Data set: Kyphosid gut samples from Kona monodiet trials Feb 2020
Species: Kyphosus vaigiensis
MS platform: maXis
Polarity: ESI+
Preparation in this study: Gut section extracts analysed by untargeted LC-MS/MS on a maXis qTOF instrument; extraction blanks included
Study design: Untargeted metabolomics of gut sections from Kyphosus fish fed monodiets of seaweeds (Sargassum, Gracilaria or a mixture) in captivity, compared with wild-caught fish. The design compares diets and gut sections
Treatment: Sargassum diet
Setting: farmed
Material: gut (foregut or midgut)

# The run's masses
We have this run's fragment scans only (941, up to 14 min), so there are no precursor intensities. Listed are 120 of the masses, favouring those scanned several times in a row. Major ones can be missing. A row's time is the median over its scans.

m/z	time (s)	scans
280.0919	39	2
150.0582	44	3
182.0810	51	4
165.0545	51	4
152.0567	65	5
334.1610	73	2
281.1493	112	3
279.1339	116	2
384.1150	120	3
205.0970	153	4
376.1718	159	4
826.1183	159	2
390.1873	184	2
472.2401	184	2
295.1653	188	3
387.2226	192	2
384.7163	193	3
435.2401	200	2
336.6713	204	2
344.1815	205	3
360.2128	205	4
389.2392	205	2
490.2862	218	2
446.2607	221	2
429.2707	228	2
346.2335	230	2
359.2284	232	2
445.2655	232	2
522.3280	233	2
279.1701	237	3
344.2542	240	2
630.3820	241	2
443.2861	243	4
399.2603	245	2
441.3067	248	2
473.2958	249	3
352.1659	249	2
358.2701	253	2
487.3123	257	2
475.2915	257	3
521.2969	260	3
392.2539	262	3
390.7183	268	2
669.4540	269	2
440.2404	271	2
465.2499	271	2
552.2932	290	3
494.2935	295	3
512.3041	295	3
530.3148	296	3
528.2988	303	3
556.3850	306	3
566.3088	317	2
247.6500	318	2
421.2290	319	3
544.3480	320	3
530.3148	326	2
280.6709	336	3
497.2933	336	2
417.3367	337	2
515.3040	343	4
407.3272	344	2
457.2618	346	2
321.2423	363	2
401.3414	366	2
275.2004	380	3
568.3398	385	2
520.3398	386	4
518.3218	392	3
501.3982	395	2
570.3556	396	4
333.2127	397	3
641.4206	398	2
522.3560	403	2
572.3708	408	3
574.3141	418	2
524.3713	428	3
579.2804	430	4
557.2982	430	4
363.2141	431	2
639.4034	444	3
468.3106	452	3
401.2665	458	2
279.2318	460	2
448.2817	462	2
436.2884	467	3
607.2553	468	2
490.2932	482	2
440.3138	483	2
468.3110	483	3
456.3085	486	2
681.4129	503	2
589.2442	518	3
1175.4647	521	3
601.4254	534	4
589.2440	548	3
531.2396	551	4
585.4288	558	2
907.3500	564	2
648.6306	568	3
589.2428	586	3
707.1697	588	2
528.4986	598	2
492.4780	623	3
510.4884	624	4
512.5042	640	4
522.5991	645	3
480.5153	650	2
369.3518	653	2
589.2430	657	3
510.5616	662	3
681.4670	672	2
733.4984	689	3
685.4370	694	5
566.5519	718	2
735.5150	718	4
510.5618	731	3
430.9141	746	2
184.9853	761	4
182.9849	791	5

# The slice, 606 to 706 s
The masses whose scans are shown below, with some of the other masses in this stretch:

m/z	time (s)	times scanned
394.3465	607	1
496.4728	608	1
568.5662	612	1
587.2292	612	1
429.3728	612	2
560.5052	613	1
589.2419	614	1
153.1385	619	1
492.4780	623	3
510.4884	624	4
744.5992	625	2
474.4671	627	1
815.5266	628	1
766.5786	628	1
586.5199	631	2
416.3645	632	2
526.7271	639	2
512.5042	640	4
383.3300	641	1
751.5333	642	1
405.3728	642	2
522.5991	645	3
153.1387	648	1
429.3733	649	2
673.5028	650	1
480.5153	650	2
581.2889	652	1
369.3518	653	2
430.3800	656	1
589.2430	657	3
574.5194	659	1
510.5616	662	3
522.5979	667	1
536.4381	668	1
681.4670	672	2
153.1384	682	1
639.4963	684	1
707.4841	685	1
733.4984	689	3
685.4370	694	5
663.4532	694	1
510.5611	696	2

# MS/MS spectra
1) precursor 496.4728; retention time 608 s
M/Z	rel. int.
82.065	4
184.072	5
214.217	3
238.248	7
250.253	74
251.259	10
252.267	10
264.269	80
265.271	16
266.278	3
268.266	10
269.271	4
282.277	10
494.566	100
Ion formula C31H62NO3+; adduct and structure open. Confidence 1.00. Likely class: Sphingolipids.
Peak formulas, by exact mass: 250.253 = C17H32N+ | 264.269 = C18H34N+

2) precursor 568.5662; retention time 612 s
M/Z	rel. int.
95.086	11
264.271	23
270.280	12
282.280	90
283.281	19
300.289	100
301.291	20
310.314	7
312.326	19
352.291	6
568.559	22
Ion formula C36H74NO3+; adduct and structure open.

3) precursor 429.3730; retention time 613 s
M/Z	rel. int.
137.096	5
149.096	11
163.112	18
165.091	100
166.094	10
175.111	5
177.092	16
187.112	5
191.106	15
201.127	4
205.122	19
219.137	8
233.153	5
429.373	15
Likely formula C29H48O2 ([M+H]+, ion C29H49O2+). Confidence 0.73. Likely class: Prenol lipids.
Peak formulas, by exact mass: 137.096 = C9H13O+ | 149.096 = C10H13O+ | 163.112 = C11H15O+ | 165.091 = C10H13O2+ | 175.111 = C12H15O+ | 177.092 = C11H13O2+ | 187.112 = C13H15O+ | 191.106 = C12H15O2+ | 201.127 = C14H17O+ | 205.122 = C13H17O2+ | 233.153 = C15H21O2+ | 429.373 = C29H49O2+ precursor

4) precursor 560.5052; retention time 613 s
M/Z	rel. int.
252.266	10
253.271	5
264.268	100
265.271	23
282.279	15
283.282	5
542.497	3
Tentatively the lipid Cer 36:4;O2 (C36H65NO3, [M+H]+). Confidence 0.56.
Peak formulas, by exact mass: 264.268 = C18H34N+ | 282.279 = C18H36NO+

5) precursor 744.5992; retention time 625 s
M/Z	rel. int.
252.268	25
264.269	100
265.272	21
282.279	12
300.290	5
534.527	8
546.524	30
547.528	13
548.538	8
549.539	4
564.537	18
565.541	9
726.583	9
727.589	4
Tentatively the lipid HexCer 36:1;O3 (C42H81NO9, [M+H]+). Confidence 0.60.
Peak formulas, by exact mass: 252.268 = C17H34N+ | 264.269 = C18H34N+ | 282.279 = C18H36NO+ | 300.290 = C18H38NO2+ | 546.524 = C36H68NO2+ | 549.539 = C40H69+ | 564.537 = C36H70NO3+

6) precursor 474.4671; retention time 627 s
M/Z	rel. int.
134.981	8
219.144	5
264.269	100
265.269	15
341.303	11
Likely formula C32H63NO3 ([M+H-2H2O]+, ion C32H60NO+). Confidence 0.85. Likely class: Sphingolipids.
Peak formulas, by exact mass: 264.269 = C18H34N+

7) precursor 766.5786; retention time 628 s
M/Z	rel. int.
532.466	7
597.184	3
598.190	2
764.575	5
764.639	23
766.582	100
Elutes with scan 5, and the two masses fit one molecule, C42H81NO9, as [M+H]+ there and [M+Na]+ here. The ion is then C42H81NNaO9+.

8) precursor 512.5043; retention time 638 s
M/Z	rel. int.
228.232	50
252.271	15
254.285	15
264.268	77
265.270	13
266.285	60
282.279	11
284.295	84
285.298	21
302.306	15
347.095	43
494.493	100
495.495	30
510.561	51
Probably Cer 32:0;O2, C32H65NO3, as [M+H]+. Confidence 0.88.
Peak formulas, by exact mass: 228.232 = C14H30NO+ | 254.285 = C17H36N+ | 264.268 = C18H34N+ | 266.285 = C18H36N+ | 282.279 = C18H36NO+ | 284.295 = C18H38NO+ | 302.306 = C18H40NO2+ | 494.493 = C32H64NO2+

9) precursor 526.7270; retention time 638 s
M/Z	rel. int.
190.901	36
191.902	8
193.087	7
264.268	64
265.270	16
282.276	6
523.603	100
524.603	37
Reads as inorganic or metal-containing ion. Confidence 0.80.

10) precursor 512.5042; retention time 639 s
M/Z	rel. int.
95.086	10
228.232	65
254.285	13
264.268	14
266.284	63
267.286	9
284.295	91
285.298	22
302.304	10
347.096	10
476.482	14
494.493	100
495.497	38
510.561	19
Tentative: Cer 32:0;O2 (C32H65NO3, [M+H]+). Only the total of carbons and double bonds is known. (ceramide).
Peak formulas, by exact mass: 95.086 = C7H11+ | 228.232 = C14H30NO+ | 254.285 = C17H36N+ | 266.284 = C18H36N+ | 284.295 = C18H38NO+ | 476.482 = C32H62NO+ | 494.493 = C32H64NO2+

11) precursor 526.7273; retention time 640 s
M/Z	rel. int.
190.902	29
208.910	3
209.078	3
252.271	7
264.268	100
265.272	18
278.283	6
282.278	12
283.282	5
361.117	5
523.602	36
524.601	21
Reads as inorganic or metal-containing ion. A better scan would help confirm this. Confidence 0.78.

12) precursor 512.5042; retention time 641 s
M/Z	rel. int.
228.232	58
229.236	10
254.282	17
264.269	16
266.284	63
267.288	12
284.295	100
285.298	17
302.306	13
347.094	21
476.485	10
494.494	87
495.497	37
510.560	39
Tentatively the lipid Cer 32:0;O2 (C32H65NO3, [M+H]+). Confidence 0.64.
Peak formulas, by exact mass: 228.232 = C14H30NO+ | 264.269 = C18H34N+ | 266.284 = C18H36N+ | 284.295 = C18H38NO+ | 302.306 = C18H40NO2+ | 494.494 = C32H64NO2+

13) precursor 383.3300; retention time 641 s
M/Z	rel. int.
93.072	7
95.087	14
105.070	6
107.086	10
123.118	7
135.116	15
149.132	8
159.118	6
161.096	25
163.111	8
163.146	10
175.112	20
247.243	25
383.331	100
Fragments with one fitting formula: 107.086 C8H11+, 105.070 C8H9+. Candidate ion formulas, none certain: C27H43O+, score 0.41.

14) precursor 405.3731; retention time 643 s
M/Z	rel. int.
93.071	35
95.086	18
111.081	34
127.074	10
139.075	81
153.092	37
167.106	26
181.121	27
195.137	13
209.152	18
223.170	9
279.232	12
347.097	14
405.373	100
Fragments with one fitting formula: 153.092 C9H13O2+, 111.081 C7H11O+.

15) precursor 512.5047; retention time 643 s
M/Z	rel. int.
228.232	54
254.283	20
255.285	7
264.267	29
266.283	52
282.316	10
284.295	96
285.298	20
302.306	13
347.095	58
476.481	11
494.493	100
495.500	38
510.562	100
Tentatively the lipid Cer 32:0;O2 (C32H65NO3, [M+H]+). Confidence 0.61.
Peak formulas, by exact mass: 228.232 = C14H30NO+ | 282.316 = C19H40N+ | 284.295 = C18H38NO+ | 302.306 = C18H40NO2+ | 494.493 = C32H64NO2+

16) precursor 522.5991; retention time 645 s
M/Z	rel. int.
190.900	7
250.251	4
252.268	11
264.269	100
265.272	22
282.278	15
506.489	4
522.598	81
Tentative composition C36H76N+. A better scan would help confirm this.

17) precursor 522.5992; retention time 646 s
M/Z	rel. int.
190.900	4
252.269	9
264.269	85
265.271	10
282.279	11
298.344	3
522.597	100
Tentative composition C36H76N+. A better scan would help confirm this.

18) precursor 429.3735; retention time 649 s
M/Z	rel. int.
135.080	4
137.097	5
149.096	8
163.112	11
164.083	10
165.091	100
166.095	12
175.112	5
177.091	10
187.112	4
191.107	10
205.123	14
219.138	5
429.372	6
Ion formula C29H49O2+; adduct and structure open. Confidence 0.98. Likely class: Prenol lipids.
Chance of each structure for C29H48O2 [M+H]+: 0.26 Cc1c(C)c2c(c(C)c1O)CCC(C)(C=CCC(C)CCCC(C)CCCC(C)C)O2 | 0.74 something else
Peak formulas, by exact mass: 135.080 = C9H11O+ | 137.097 = C9H13O+ | 149.096 = C10H13O+ | 163.112 = C11H15O+ | 165.091 = C10H13O2+ | 175.112 = C12H15O+ | 177.091 = C11H13O2+ | 187.112 = C13H15O+ | 191.107 = C12H15O2+ | 205.123 = C13H17O2+ | 219.138 = C14H19O2+ | 429.372 = C29H49O2+ precursor

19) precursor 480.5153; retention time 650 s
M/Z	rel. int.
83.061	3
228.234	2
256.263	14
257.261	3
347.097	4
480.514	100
Ion formula C32H66NO+; adduct and structure open. A better scan would help confirm this. Confidence 0.96.
Chance of each structure for C32H65NO [M+H]+: 0.30 N-hexadecylhexadecanamide, CCCCCCCCCCCCCCCCNC(=O)CCCCCCCCCCCCCCC | 0.05 2-ethyl-N-hexadecyltetradecanamide, CCCCCCCCCCCCCCCCNC(=O)C(CC)CCCCCCCCCCCC | 0.65 something else
Peak formulas, by exact mass: 256.263 = C16H34NO+ | 480.514 = C32H66NO+ precursor

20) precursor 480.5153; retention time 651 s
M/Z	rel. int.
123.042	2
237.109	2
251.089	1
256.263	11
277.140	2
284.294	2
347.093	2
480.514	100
Ion formula C32H66NO+; adduct and structure open. A better scan would help confirm this.

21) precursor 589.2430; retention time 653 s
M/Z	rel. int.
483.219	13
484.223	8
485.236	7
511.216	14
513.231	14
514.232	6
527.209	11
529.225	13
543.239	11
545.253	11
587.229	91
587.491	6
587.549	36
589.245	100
Losses from the precursor: CO2 to 545.253, CH2O2 to 543.239.

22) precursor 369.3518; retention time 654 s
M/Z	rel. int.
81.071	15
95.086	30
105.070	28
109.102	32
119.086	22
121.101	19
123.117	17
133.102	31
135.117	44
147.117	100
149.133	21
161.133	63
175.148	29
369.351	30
Ion formula C27H45+; adduct and structure open. Confidence 1.00. Likely class: Steroids and steroid derivatives.
Peak formulas, by exact mass: 81.071 = C6H9+ | 95.086 = C7H11+ | 105.070 = C8H9+ | 109.102 = C8H13+ | 119.086 = C9H11+ | 121.101 = C9H13+ | 123.117 = C9H15+ | 133.102 = C10H13+ | 135.117 = C10H15+ | 147.117 = C11H15+ | 149.133 = C11H17+ | 161.133 = C12H17+ | 175.148 = C13H19+ | 369.351 = C27H45+ precursor

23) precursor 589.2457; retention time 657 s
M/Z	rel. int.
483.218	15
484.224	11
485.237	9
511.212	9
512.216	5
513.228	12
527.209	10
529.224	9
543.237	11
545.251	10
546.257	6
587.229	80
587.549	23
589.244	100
Tentative composition C35H33N4O5+.

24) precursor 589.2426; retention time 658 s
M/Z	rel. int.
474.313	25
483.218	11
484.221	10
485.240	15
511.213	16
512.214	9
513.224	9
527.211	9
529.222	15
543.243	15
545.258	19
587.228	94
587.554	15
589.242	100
Tentative composition C35H33N4O5+.

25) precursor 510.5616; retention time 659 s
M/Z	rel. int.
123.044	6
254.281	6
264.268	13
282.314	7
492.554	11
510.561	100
Tentative composition C34H72NO+.

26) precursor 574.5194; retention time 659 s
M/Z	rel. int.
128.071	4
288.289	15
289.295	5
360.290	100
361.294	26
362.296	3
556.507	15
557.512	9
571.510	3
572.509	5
Candidate ion formulas, none certain: C37H68NO3+, score 0.93. Top candidate: [M+H]+ of C37H67NO3. Under C37H68NO3+: fragment formulas: 360.290 C23H38NO2+, 288.289 C17H38NO2+, 128.071 C6H10NO2+.

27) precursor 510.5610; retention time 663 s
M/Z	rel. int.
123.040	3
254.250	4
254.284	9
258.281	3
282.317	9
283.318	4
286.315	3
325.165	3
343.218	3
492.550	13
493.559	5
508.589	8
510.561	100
Losses from the precursor: H2O to 492.550. Candidate ion formulas, none certain: C34H72NO+, score 0.86. Top candidate: [M+H]+ of C34H71NO. Under C34H72NO+: assigned product ions: 492.550 C34H70N+, 282.317 C19H40N+, 254.284 C17H36N+.

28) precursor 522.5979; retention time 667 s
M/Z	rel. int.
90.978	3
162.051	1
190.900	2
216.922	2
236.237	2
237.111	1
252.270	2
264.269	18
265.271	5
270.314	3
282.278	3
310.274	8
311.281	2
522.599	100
Reads as inorganic or metal-containing ion. A better scan would help confirm this. Confidence 0.78.

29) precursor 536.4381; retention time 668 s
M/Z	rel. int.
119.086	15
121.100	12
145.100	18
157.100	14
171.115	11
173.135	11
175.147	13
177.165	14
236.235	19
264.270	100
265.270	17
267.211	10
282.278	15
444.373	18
Unassigned.

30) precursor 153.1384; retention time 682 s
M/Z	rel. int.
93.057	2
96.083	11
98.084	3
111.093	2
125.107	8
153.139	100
Ion formula C9H17N2+; adduct and structure open.

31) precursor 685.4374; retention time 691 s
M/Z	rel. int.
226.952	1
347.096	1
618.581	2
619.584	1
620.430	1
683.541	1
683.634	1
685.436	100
Ion formula C42H63NaO4P+; adduct and structure open. Another ion of the same compound would help confirm this.

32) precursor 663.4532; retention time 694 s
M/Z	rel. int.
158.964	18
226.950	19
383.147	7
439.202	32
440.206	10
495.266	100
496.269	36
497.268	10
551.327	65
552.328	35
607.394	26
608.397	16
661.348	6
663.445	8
[M+H]+ of Tris(2,4-di-tert-butylphenyl)phosphate (C42H63O4P); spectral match. CC(C)(C)c1cc(C(C)(C)C)ccc1OP(=O)(Oc1ccc(C(C)(C)C)cc1C(C)(C)C)Oc1ccc(C(C)(C)C)cc1C(C)(C)C. Compound class: Organic acids and derivatives / Organic phosphoric acids and derivatives.
Peak formulas, by exact mass: 495.266 = C30H40O4P+ | 551.327 = C34H48O4P+ | 608.397 = C38H57O4P+•

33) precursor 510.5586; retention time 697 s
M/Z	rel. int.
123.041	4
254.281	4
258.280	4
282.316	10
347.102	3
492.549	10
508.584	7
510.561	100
Likely formula C34H71NO ([M+H]+, ion C34H72NO+). Confidence 0.88. Likely class: Organonitrogen compounds.
Chance of each structure for C34H71NO [M+H]+: 0.19 CCCCCCCCCCCCCCCCCC[NH+]([O-])CCCCCCCCCCCCCCCC (in silico) | 0.07 N-ethyl-N-hexadecylhexadecan-1-amine oxide, CCCCCCCCCCCCCCCC[N+]([O-])(CC)CCCCCCCCCCCCCCCC | 0.74 something else
Peak formulas, by exact mass: 258.280 = C16H36NO+ | 282.316 = C19H40N+ | 492.549 = C34H70N+ | 510.561 = C34H72NO+ precursor

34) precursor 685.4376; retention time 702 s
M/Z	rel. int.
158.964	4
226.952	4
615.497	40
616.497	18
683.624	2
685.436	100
Appears at about the same time as scan 32, and together they fit one molecule, C42H63O4P, as [M+H]+ there and [M+Na]+ here. That would make the ion C42H63NaO4P+.

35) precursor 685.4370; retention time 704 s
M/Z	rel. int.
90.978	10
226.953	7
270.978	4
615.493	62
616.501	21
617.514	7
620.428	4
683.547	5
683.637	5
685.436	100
Appears at about the same time as scan 32, and together they fit one molecule, C42H63O4P, as [M+H]+ there and [M+Na]+ here. That would make the ion C42H63NaO4P+.

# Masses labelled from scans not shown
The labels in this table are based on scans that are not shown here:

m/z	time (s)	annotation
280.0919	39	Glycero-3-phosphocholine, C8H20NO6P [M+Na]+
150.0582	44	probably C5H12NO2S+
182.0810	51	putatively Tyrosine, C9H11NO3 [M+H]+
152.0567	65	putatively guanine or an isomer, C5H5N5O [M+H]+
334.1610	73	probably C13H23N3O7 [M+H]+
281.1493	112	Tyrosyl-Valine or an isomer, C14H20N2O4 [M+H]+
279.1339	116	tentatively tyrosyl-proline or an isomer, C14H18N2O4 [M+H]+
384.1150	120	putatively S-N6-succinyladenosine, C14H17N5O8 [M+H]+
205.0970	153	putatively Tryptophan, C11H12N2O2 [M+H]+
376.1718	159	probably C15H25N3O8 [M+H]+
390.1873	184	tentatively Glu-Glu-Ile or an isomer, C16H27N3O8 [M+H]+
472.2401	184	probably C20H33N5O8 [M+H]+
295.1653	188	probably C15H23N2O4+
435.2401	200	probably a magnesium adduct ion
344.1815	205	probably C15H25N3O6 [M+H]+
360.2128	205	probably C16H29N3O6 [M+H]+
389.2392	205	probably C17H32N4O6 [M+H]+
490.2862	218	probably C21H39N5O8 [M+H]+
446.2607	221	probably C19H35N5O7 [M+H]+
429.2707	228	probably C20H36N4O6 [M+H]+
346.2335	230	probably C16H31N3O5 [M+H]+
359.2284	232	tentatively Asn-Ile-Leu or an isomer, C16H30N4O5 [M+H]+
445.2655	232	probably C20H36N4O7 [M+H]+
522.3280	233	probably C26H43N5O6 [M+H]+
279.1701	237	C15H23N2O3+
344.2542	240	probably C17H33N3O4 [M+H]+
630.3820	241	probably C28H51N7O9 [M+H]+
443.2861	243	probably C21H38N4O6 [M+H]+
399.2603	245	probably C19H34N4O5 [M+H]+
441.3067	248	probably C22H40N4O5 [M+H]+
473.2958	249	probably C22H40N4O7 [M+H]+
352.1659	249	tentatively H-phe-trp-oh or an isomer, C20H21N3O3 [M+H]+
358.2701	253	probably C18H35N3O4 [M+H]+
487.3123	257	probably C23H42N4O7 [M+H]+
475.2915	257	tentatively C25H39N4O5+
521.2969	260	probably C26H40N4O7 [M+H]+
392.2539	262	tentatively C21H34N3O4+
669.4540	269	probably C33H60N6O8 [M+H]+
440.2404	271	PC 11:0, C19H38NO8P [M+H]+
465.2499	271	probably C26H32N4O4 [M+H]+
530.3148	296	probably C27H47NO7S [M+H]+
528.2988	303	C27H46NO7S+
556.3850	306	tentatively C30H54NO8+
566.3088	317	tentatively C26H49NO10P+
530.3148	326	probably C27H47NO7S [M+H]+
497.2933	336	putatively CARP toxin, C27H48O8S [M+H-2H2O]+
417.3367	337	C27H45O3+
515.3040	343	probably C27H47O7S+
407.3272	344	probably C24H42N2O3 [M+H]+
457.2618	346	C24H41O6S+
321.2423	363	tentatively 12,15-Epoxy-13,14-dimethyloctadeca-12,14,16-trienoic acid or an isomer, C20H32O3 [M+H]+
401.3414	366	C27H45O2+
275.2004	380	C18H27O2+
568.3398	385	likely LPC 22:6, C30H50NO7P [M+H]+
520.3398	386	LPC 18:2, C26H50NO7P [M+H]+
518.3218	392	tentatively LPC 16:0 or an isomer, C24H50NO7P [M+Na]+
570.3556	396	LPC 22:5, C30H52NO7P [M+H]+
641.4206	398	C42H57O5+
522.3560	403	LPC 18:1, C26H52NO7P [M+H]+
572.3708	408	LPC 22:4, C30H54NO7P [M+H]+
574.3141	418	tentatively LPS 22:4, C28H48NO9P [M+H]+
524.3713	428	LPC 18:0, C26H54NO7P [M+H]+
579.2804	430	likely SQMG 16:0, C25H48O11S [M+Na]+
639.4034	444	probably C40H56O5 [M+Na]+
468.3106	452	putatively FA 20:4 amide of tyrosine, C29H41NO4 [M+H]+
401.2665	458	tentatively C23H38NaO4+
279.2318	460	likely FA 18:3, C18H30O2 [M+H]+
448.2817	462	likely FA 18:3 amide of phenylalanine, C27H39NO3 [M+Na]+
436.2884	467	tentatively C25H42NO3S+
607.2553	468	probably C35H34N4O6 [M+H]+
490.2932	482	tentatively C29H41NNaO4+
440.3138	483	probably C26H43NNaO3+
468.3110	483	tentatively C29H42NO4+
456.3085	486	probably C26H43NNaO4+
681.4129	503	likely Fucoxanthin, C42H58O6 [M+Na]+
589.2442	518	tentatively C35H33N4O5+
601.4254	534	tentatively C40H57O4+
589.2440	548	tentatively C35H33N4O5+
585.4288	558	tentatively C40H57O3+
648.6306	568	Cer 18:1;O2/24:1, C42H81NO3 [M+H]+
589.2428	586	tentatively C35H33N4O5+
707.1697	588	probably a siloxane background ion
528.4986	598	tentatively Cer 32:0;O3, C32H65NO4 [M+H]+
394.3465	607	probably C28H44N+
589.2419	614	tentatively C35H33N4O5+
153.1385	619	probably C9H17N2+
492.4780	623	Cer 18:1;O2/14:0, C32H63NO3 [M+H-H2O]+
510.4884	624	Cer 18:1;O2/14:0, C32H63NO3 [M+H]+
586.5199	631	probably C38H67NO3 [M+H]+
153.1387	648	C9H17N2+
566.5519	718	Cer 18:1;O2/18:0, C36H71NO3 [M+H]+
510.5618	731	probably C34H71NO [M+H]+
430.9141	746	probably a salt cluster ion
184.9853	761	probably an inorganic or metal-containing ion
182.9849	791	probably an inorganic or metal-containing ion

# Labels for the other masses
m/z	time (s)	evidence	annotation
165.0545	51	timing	probably [M+H-NH3]+ of the molecule that gives 182.0810 (putatively Tyrosine)
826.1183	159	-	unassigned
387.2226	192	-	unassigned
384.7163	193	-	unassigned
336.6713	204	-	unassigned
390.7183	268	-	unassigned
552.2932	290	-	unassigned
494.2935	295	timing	probably [M+H-2H2O]+ of the molecule that gives 530.3148 (C27H47NO7S)
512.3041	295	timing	probably [M+H-H2O]+ of the molecule that gives 530.3148 (C27H47NO7S)
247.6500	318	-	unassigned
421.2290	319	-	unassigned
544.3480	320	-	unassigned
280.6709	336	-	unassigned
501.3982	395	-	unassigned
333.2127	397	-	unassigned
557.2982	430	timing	probably [M+H]+ of the molecule that gives 579.2804 (likely SQMG 16:0)
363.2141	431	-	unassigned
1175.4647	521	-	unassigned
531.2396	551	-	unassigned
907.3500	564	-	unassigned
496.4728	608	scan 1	C31H62NO3+
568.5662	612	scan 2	probably C36H74NO3+
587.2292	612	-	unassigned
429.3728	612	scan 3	probably C29H48O2 [M+H]+
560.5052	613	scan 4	tentatively Cer 36:4;O2, C36H65NO3 [M+H]+
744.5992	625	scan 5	tentatively HexCer 36:1;O3, C42H81NO9 [M+H]+
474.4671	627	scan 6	probably C32H63NO3 [M+H-2H2O]+
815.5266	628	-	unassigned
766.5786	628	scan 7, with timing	probably [M+Na]+ of the molecule that gives 744.5992 (tentatively HexCer 36:1;O3)
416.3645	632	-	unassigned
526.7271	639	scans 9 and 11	probably an inorganic or metal-containing ion
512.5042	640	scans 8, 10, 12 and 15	likely Cer 32:0;O2, C32H65NO3 [M+H]+
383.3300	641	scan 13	unassigned
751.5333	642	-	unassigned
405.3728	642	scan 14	unassigned
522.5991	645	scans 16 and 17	tentatively C36H76N+
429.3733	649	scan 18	C29H49O2+
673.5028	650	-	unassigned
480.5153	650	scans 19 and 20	probably C32H66NO+
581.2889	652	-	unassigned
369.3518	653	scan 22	C27H45+
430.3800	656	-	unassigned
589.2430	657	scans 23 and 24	tentatively C35H33N4O5+
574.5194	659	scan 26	unassigned
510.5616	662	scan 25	tentatively C34H72NO+
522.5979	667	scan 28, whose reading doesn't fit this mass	unassigned
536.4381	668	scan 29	unassigned
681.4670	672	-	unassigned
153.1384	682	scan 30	probably C9H17N2+
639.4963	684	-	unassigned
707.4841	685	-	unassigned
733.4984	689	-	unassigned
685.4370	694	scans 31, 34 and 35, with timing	probably [M+Na]+ of the molecule that gives 663.4532 (putatively Tris(2,4-di-tert-butylphenyl)phosphate), usually a lab contaminant
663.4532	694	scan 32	putatively Tris(2,4-di-tert-butylphenyl)phosphate, C42H63O4P [M+H]+, usually a lab contaminant
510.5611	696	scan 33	probably C34H71NO [M+H]+
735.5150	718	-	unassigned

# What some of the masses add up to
- At 51 s, 2 masses probably come from one molecule, putatively Tyrosine (C9H11NO3): 182.0810 [M+H]+ and 165.0545 [M+H-NH3]+.
- At 296 s, 3 masses probably come from one molecule, C27H47NO7S: 530.3148 [M+H]+, 512.3041 [M+H-H2O]+ and 494.2935 [M+H-2H2O]+.
- At 430 s, 2 masses probably come from one molecule, likely SQMG 16:0 (C25H48O11S): 579.2804 [M+Na]+ and 557.2982 [M+H]+.
- At 625 s, 2 masses probably come from one molecule, tentatively HexCer 36:1;O3 (C42H81NO9): 744.5992 [M+H]+ and 766.5786 [M+Na]+.
- At 694 s, 2 masses probably come from one molecule, putatively Tris(2,4-di-tert-butylphenyl)phosphate (C42H63O4P), usually a lab contaminant: 663.4532 [M+H]+ and 685.4370 [M+Na]+.